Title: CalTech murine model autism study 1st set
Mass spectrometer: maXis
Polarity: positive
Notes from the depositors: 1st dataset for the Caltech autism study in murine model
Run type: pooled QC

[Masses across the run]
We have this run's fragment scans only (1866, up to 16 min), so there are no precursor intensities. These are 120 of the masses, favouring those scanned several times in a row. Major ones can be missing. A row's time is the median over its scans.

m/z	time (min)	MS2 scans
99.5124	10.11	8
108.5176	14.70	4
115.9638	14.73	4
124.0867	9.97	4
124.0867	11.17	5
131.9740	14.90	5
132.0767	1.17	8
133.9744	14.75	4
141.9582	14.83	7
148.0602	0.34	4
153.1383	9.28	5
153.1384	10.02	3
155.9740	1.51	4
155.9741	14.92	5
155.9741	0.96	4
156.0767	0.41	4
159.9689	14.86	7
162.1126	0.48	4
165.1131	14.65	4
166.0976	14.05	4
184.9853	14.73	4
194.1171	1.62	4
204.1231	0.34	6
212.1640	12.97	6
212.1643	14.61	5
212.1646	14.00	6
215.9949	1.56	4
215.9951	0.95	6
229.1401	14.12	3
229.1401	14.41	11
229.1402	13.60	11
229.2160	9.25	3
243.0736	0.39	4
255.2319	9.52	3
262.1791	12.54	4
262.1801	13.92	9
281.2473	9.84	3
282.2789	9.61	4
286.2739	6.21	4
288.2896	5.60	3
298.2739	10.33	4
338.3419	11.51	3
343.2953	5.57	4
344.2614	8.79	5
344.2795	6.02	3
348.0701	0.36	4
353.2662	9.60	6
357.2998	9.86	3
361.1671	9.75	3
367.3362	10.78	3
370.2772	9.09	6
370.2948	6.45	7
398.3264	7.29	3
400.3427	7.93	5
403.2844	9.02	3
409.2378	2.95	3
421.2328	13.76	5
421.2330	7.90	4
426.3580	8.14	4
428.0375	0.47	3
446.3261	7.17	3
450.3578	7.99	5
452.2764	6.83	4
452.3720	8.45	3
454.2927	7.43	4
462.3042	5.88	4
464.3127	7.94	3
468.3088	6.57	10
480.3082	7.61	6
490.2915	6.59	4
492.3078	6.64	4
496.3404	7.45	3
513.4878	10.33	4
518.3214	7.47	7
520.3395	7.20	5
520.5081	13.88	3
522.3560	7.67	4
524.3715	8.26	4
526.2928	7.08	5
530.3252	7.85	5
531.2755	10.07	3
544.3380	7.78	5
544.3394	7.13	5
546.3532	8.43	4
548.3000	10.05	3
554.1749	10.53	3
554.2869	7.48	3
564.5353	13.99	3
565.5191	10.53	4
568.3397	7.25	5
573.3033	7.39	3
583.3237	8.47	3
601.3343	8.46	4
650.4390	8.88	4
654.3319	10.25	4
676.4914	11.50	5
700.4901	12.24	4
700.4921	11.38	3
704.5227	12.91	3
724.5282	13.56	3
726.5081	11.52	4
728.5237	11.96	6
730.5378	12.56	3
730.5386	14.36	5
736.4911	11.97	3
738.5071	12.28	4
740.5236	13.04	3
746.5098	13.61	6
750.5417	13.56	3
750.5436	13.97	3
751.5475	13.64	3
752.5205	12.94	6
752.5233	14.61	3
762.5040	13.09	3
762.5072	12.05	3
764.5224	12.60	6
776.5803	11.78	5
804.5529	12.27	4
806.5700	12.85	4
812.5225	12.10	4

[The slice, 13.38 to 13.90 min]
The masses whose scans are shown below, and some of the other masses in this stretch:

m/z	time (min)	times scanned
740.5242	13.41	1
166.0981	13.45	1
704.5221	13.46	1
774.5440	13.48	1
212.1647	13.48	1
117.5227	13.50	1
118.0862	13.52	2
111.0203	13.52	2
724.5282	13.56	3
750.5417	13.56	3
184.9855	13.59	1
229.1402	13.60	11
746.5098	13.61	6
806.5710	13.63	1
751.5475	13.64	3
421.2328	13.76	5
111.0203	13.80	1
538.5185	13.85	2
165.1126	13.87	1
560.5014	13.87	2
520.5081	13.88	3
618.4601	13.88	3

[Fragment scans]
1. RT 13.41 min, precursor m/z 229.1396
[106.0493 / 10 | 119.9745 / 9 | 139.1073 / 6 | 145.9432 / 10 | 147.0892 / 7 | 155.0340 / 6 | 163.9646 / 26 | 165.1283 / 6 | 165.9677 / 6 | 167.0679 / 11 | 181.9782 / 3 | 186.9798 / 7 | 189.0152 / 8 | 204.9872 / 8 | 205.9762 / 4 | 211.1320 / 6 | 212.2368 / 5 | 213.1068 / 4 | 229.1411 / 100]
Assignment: Formula: undetermined. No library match.

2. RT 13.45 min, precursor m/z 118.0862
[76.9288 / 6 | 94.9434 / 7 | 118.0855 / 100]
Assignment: Tentative composition C5H12NO2+.

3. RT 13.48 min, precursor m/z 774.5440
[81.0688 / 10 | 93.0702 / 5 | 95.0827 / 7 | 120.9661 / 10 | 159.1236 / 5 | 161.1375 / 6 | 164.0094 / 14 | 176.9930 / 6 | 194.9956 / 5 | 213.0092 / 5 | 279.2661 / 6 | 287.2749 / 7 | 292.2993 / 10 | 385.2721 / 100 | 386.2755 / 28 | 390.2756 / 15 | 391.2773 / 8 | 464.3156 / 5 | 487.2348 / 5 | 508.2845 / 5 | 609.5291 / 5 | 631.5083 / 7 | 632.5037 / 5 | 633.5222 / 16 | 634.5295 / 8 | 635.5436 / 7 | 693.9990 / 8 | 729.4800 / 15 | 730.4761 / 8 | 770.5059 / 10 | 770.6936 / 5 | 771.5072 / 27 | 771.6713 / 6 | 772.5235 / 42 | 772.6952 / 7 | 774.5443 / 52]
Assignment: Tentatively the lipid PE O-40:8 (C45H76NO7P, [M+H]+). Estimated probability 0.51.
Peaks:
- 81.0688: C6H9+
- 93.0702: C7H9+
- 164.0094: C4H7NO4P+
- 279.2661: C19H35O+
- 287.2749: C21H35+
- 292.2993: C20H38N+
- 390.2756: C20H41NO4P+
- 508.2845: C27H43NO6P+
- 634.5295: C39H73NO3P+
- 635.5436: C43H71O3+
- 729.4800: C43H70O7P+ (C2H7N lost)
- 730.4761: C42H69NO7P+ (C3H8 lost)
- 774.5443: C45H77NO7P+ precursor

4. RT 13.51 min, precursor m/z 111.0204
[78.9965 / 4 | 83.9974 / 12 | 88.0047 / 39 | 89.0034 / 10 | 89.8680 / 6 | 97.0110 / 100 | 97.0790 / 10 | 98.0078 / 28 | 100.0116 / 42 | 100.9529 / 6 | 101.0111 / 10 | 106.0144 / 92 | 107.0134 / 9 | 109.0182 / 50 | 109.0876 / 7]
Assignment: Tentative composition C2H8O3P+. A better scan would help confirm this. Some main peaks are unassigned, so the spectrum may be mixed.

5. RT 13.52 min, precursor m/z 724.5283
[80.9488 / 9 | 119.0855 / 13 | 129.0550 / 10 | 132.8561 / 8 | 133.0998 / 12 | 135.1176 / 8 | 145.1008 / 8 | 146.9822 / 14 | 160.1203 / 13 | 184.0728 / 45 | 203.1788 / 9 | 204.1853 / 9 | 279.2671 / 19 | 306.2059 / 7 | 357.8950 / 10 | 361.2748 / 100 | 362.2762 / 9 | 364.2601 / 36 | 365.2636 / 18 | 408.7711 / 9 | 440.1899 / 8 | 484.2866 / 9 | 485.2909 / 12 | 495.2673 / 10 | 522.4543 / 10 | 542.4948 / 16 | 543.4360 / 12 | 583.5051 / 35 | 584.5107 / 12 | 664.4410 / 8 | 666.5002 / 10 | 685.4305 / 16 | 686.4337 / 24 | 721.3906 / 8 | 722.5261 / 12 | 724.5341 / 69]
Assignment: Formula: undetermined. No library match.

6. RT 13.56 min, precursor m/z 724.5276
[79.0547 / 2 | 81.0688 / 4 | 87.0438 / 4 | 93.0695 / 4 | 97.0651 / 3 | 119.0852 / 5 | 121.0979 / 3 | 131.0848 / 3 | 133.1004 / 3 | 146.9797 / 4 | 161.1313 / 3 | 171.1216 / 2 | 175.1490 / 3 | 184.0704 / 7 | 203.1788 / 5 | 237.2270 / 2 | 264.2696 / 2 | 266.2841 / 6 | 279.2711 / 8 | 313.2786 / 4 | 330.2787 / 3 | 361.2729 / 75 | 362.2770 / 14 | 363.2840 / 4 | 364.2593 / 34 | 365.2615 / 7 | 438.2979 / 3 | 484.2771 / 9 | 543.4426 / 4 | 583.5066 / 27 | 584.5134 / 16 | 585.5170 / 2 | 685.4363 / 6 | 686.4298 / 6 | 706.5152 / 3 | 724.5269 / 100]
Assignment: Composition C41H75NO7P+; not identified further. Estimated probability 0.99. Likely class: Glycerophospholipids.
Peaks:
- 81.0688: C6H9+
- 87.0438: C4H7O2+
- 93.0695: C7H9+
- 119.0852: C9H11+
- 131.0848: C10H11+
- 161.1313: C12H17+
- 203.1788: C15H23+
- 266.2841: C18H36N+
- 361.2729: C23H37O3+
- 364.2593: C18H39NO4P+
- 543.4426: C35H59O4+
- 583.5066: C39H67O3+
- 584.5134: C35H71NO3P+
- 724.5269: C41H75NO7P+ precursor

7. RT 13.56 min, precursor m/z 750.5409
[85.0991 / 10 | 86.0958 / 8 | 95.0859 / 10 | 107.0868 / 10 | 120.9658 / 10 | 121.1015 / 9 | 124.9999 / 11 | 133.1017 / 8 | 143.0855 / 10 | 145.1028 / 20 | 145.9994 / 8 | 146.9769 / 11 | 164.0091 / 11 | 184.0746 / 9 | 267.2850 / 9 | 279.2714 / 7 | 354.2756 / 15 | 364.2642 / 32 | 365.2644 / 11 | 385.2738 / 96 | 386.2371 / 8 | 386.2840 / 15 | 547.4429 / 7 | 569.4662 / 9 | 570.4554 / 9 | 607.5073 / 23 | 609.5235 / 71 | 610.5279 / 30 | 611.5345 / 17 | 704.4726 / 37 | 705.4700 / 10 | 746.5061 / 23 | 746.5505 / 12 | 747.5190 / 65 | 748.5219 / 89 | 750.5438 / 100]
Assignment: Tentative composition C43H77NO7P+. Estimated probability 0.81. Likely class: Glycerophospholipids.
Peaks:
- 86.0958: C5H12N+
- 95.0859: C7H11+
- 121.1015: C9H13+
- 124.9999: C2H6O4P+
- 133.1017: C10H13+
- 143.0855: C11H11+
- 145.9994: C4H5NO3P+
- 354.2756: C17H41NO4P+
- 364.2642: C25H34NO+
- 569.4662: C34H66O4P+
- 609.5235: C41H69O3+
- 704.4726: C41H69O7P+•
- 750.5438: C43H77NO7P+ precursor

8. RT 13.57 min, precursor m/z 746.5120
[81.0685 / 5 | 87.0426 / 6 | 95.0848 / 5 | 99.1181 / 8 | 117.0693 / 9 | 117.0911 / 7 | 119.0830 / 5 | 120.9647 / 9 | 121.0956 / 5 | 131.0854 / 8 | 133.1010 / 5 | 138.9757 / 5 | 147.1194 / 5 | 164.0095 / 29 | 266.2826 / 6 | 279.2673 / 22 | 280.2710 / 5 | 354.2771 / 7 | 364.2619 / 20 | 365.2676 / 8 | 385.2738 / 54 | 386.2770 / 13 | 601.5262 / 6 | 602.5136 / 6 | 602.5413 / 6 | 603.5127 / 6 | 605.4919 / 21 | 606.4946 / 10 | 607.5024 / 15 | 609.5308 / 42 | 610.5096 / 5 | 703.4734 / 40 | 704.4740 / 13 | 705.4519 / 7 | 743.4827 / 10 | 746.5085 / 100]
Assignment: Tentative composition C41H74NNaO7P+. Estimated probability 0.82. Likely class: Glycerophospholipids. A better scan would help confirm this.
Peaks:
- 95.0848: C7H11+
- 117.0693: C9H9+
- 117.0911: C6H13O2+
- 131.0854: C10H11+
- 133.1010: C10H13+
- 266.2826: C18H36N+
- 606.4946: C35H70NNaO3P+
- 746.5085: C41H74NNaO7P+ precursor

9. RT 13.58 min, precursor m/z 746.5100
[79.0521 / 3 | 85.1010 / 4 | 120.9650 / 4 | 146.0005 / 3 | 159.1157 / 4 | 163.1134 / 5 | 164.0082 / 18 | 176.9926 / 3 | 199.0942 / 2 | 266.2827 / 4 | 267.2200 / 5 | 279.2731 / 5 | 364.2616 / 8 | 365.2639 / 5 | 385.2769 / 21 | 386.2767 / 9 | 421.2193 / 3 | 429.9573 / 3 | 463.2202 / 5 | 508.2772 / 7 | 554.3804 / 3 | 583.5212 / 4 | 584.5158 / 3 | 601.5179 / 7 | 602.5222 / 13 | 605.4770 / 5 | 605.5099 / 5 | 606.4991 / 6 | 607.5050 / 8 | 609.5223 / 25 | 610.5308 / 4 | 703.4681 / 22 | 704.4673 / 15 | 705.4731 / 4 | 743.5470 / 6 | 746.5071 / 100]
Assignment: Tentatively the lipid PE O-36:5 (C41H74NO7P, [M+Na]+). Estimated probability 0.58.
Peaks:
- 85.1010: C6H13+
- 146.0005: C4H5NO3P+
- 159.1157: C12H15+
- 164.0082: C2H8NNaO4P+
- 176.9926: C3H7NaO5P+
- 199.0942: C8H16NaO4+
- 266.2827: C18H36N+
- 365.2639: C20H38NaO4+
- 386.2767: C19H42NNaO3P+
- 463.2202: C23H37NaO6P+
- 508.2772: C25H44NNaO6P+
- 583.5212: C36H72O3P+
- 609.5223: C39H70NaO3+
- 703.4681: C39H69NaO7P+ (C2H5N lost)
- 704.4673: C38H68NNaO7P+ (C3H6 lost)
- 746.5071: C41H74NNaO7P+ precursor

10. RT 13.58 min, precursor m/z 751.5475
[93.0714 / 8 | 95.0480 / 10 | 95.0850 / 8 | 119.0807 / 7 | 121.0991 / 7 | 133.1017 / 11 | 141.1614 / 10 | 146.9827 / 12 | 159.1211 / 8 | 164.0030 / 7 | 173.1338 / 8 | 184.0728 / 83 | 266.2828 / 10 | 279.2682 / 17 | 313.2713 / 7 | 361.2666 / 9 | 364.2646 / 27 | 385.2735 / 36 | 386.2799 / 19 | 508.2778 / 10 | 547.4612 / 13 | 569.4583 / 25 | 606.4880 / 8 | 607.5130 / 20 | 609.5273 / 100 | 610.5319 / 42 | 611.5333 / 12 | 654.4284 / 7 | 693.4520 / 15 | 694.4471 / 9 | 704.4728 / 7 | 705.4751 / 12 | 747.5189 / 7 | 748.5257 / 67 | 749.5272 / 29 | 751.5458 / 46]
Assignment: Tentative composition C43H77NO7P+. Estimated probability 0.83. Likely class: Glycerophospholipids. What was isolated is the M+1 isotope of that ion.

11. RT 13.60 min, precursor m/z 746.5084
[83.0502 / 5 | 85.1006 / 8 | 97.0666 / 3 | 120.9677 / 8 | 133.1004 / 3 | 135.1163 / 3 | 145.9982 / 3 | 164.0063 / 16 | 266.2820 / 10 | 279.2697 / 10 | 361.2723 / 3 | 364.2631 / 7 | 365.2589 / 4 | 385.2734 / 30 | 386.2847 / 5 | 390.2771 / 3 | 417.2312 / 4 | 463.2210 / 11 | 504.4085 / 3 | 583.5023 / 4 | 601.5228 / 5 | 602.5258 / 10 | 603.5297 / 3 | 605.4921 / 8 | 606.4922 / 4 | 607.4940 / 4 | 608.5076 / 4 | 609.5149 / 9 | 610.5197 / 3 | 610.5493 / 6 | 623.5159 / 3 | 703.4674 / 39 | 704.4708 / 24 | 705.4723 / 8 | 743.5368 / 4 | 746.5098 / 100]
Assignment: C41H74NNaO7P+; most likely C41H74NO7P as [M+Na]+. No structure assigned. Estimated probability 0.75. Likely class: Glycerophospholipids.
Peaks:
- 83.0502: C5H7O+
- 85.1006: C6H13+
- 120.9677: C2H2O4P+
- 133.1004: C10H13+
- 135.1163: C10H15+
- 145.9982: C2H6NNaO3P+
- 279.2697: C19H35O+
- 463.2210: C23H37NaO6P+
- 601.5228: C39H69O4+
- 606.4922: C40H64NO3+
- 608.5076: C40H66NO3+
- 703.4674: C39H69NaO7P+ (C2H5N lost)
- 704.4708: C39H70NaO7P+•
- 746.5098: C41H74NNaO7P+ precursor

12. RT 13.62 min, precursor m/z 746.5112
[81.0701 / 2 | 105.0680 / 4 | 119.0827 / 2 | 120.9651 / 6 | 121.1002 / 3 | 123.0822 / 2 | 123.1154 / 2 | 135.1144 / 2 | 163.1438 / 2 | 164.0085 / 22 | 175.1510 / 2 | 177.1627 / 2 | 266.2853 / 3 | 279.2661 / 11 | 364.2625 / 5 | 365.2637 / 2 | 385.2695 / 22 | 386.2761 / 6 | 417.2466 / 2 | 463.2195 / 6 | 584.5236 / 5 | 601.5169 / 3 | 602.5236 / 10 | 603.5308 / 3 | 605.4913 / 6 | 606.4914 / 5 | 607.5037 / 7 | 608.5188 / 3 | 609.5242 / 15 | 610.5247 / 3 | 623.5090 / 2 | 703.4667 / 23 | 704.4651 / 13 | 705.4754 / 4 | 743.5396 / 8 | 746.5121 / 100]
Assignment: Tentative composition C41H74NNaO7P+. Estimated probability 0.82. Likely class: Glycerophospholipids. A better scan would help confirm this.
Peaks:
- 81.0701: C6H9+
- 121.1002: C9H13+
- 164.0085: C2H8NNaO4P+
- 177.1627: C13H21+
- 266.2853: C18H36N+
- 386.2761: C23H39NaO3+•
- 463.2195: C23H37NaO6P+
- 606.4914: C40H64NO3+
- 703.4667: C39H69NaO7P+ (C2H5N lost)
- 704.4651: C38H68NNaO7P+ (C3H6 lost)
- 746.5121: C41H74NNaO7P+ precursor

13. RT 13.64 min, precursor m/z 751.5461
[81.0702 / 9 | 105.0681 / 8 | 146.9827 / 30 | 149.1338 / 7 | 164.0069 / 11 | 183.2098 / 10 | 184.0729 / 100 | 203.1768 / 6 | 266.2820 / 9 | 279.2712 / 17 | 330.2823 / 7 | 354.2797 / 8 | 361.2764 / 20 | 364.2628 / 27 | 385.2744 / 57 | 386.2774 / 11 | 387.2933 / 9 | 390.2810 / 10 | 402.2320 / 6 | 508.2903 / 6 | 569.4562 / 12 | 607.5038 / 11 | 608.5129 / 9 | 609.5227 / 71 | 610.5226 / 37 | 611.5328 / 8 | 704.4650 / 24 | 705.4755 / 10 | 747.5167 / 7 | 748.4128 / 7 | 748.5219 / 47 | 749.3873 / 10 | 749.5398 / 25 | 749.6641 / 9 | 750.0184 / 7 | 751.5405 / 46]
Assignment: Tentative composition C43H77NO7P+. Estimated probability 0.89. Likely class: Glycerophospholipids. What was isolated is the M+1 isotope of that ion.

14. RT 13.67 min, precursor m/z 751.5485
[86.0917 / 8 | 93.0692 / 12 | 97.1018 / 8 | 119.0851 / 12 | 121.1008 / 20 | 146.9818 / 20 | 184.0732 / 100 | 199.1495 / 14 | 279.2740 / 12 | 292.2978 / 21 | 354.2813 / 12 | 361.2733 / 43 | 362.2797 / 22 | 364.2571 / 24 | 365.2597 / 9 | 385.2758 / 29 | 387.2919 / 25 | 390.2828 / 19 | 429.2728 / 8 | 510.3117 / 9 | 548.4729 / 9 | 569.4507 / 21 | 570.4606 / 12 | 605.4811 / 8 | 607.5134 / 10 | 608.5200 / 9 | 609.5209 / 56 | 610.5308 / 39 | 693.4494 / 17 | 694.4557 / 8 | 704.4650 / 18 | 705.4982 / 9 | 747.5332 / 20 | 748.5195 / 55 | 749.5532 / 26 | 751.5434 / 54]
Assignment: Tentative composition C43H77NO7P+. What was isolated is the M+1 isotope of that ion. Estimated probability 0.83.

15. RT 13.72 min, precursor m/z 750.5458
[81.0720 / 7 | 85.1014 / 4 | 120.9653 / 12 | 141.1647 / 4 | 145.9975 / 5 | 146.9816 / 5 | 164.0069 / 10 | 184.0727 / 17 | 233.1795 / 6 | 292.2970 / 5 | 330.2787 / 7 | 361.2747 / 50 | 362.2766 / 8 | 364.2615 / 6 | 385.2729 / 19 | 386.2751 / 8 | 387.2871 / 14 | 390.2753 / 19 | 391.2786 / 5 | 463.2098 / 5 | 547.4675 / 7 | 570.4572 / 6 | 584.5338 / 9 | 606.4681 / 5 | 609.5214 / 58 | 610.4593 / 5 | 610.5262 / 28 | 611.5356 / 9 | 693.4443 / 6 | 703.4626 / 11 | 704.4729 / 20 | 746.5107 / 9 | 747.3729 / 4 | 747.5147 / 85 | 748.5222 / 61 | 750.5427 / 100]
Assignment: Composition C43H77NO7P+; not identified further.

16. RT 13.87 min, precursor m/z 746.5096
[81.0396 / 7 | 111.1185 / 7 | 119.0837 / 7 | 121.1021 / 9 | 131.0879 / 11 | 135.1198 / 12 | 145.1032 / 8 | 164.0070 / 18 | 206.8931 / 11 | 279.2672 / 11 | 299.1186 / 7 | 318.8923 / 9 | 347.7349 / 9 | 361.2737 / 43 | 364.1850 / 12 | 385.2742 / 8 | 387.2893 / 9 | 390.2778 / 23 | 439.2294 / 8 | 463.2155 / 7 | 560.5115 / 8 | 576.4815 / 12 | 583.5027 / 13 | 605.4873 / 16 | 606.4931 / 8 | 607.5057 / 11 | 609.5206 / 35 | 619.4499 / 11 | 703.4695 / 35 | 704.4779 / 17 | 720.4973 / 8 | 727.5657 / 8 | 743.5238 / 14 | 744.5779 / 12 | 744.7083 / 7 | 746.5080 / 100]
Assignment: Tentatively the lipid PE O-36:5 (C41H74NO7P, [M+Na]+). Estimated probability 0.54.
Peaks:
- 121.1021: C9H13+
- 164.0070: C2H8NNaO4P+
- 385.2742: C25H37O3+
- 605.4873: C39H66NaO3+
- 609.5206: C39H70NaO3+
- 703.4695: C39H69NaO7P+ (C2H5N lost)
- 704.4779: C39H70NaO7P+•
- 746.5080: C41H74NNaO7P+ precursor

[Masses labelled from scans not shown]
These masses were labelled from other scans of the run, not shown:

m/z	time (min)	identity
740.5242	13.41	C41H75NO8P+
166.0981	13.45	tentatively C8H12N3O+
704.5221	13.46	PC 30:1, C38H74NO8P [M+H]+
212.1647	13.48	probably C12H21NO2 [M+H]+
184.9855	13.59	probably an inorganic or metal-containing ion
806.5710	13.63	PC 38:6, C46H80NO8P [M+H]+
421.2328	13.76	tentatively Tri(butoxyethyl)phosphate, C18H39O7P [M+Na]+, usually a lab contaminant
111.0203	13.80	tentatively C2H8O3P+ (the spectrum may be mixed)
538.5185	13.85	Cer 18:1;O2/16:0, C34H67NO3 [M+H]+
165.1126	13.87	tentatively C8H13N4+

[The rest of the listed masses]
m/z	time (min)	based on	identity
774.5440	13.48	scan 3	tentatively PE O-40:8, C45H76NO7P [M+H]+
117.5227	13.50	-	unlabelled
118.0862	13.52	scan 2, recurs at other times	tentatively C5H12NO2+ (perhaps background, or a peak's tail)
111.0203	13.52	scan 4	tentatively C2H8O3P+ (the spectrum may be mixed)
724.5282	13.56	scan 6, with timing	probably [M+H]+ of the molecule that gives 746.5098 (tentatively PE O-36:5)
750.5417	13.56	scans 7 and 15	tentatively C43H77NO7P+
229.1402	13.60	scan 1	unlabelled
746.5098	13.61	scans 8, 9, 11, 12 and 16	tentatively PE O-36:5, C41H74NO7P [M+Na]+
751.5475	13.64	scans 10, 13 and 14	perhaps an isotope peak of C43H77NO7P+
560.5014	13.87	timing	probably [M+Na]+ of the molecule that gives 538.5185 (Cer 18:1;O2/16:0)
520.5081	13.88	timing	probably [M+H-H2O]+ of the molecule that gives 538.5185 (Cer 18:1;O2/16:0)
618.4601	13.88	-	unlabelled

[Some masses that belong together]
- At 13.61 min, 2 masses probably come from one molecule, tentatively PE O-36:5 (C41H74NO7P): 746.5098 [M+Na]+ and 724.5282 [M+H]+.
- At 13.85 min, 3 masses probably come from one molecule, Cer 18:1;O2/16:0 (C34H67NO3): 538.5185 [M+H]+, 560.5014 [M+Na]+ and 520.5081 [M+H-H2O]+.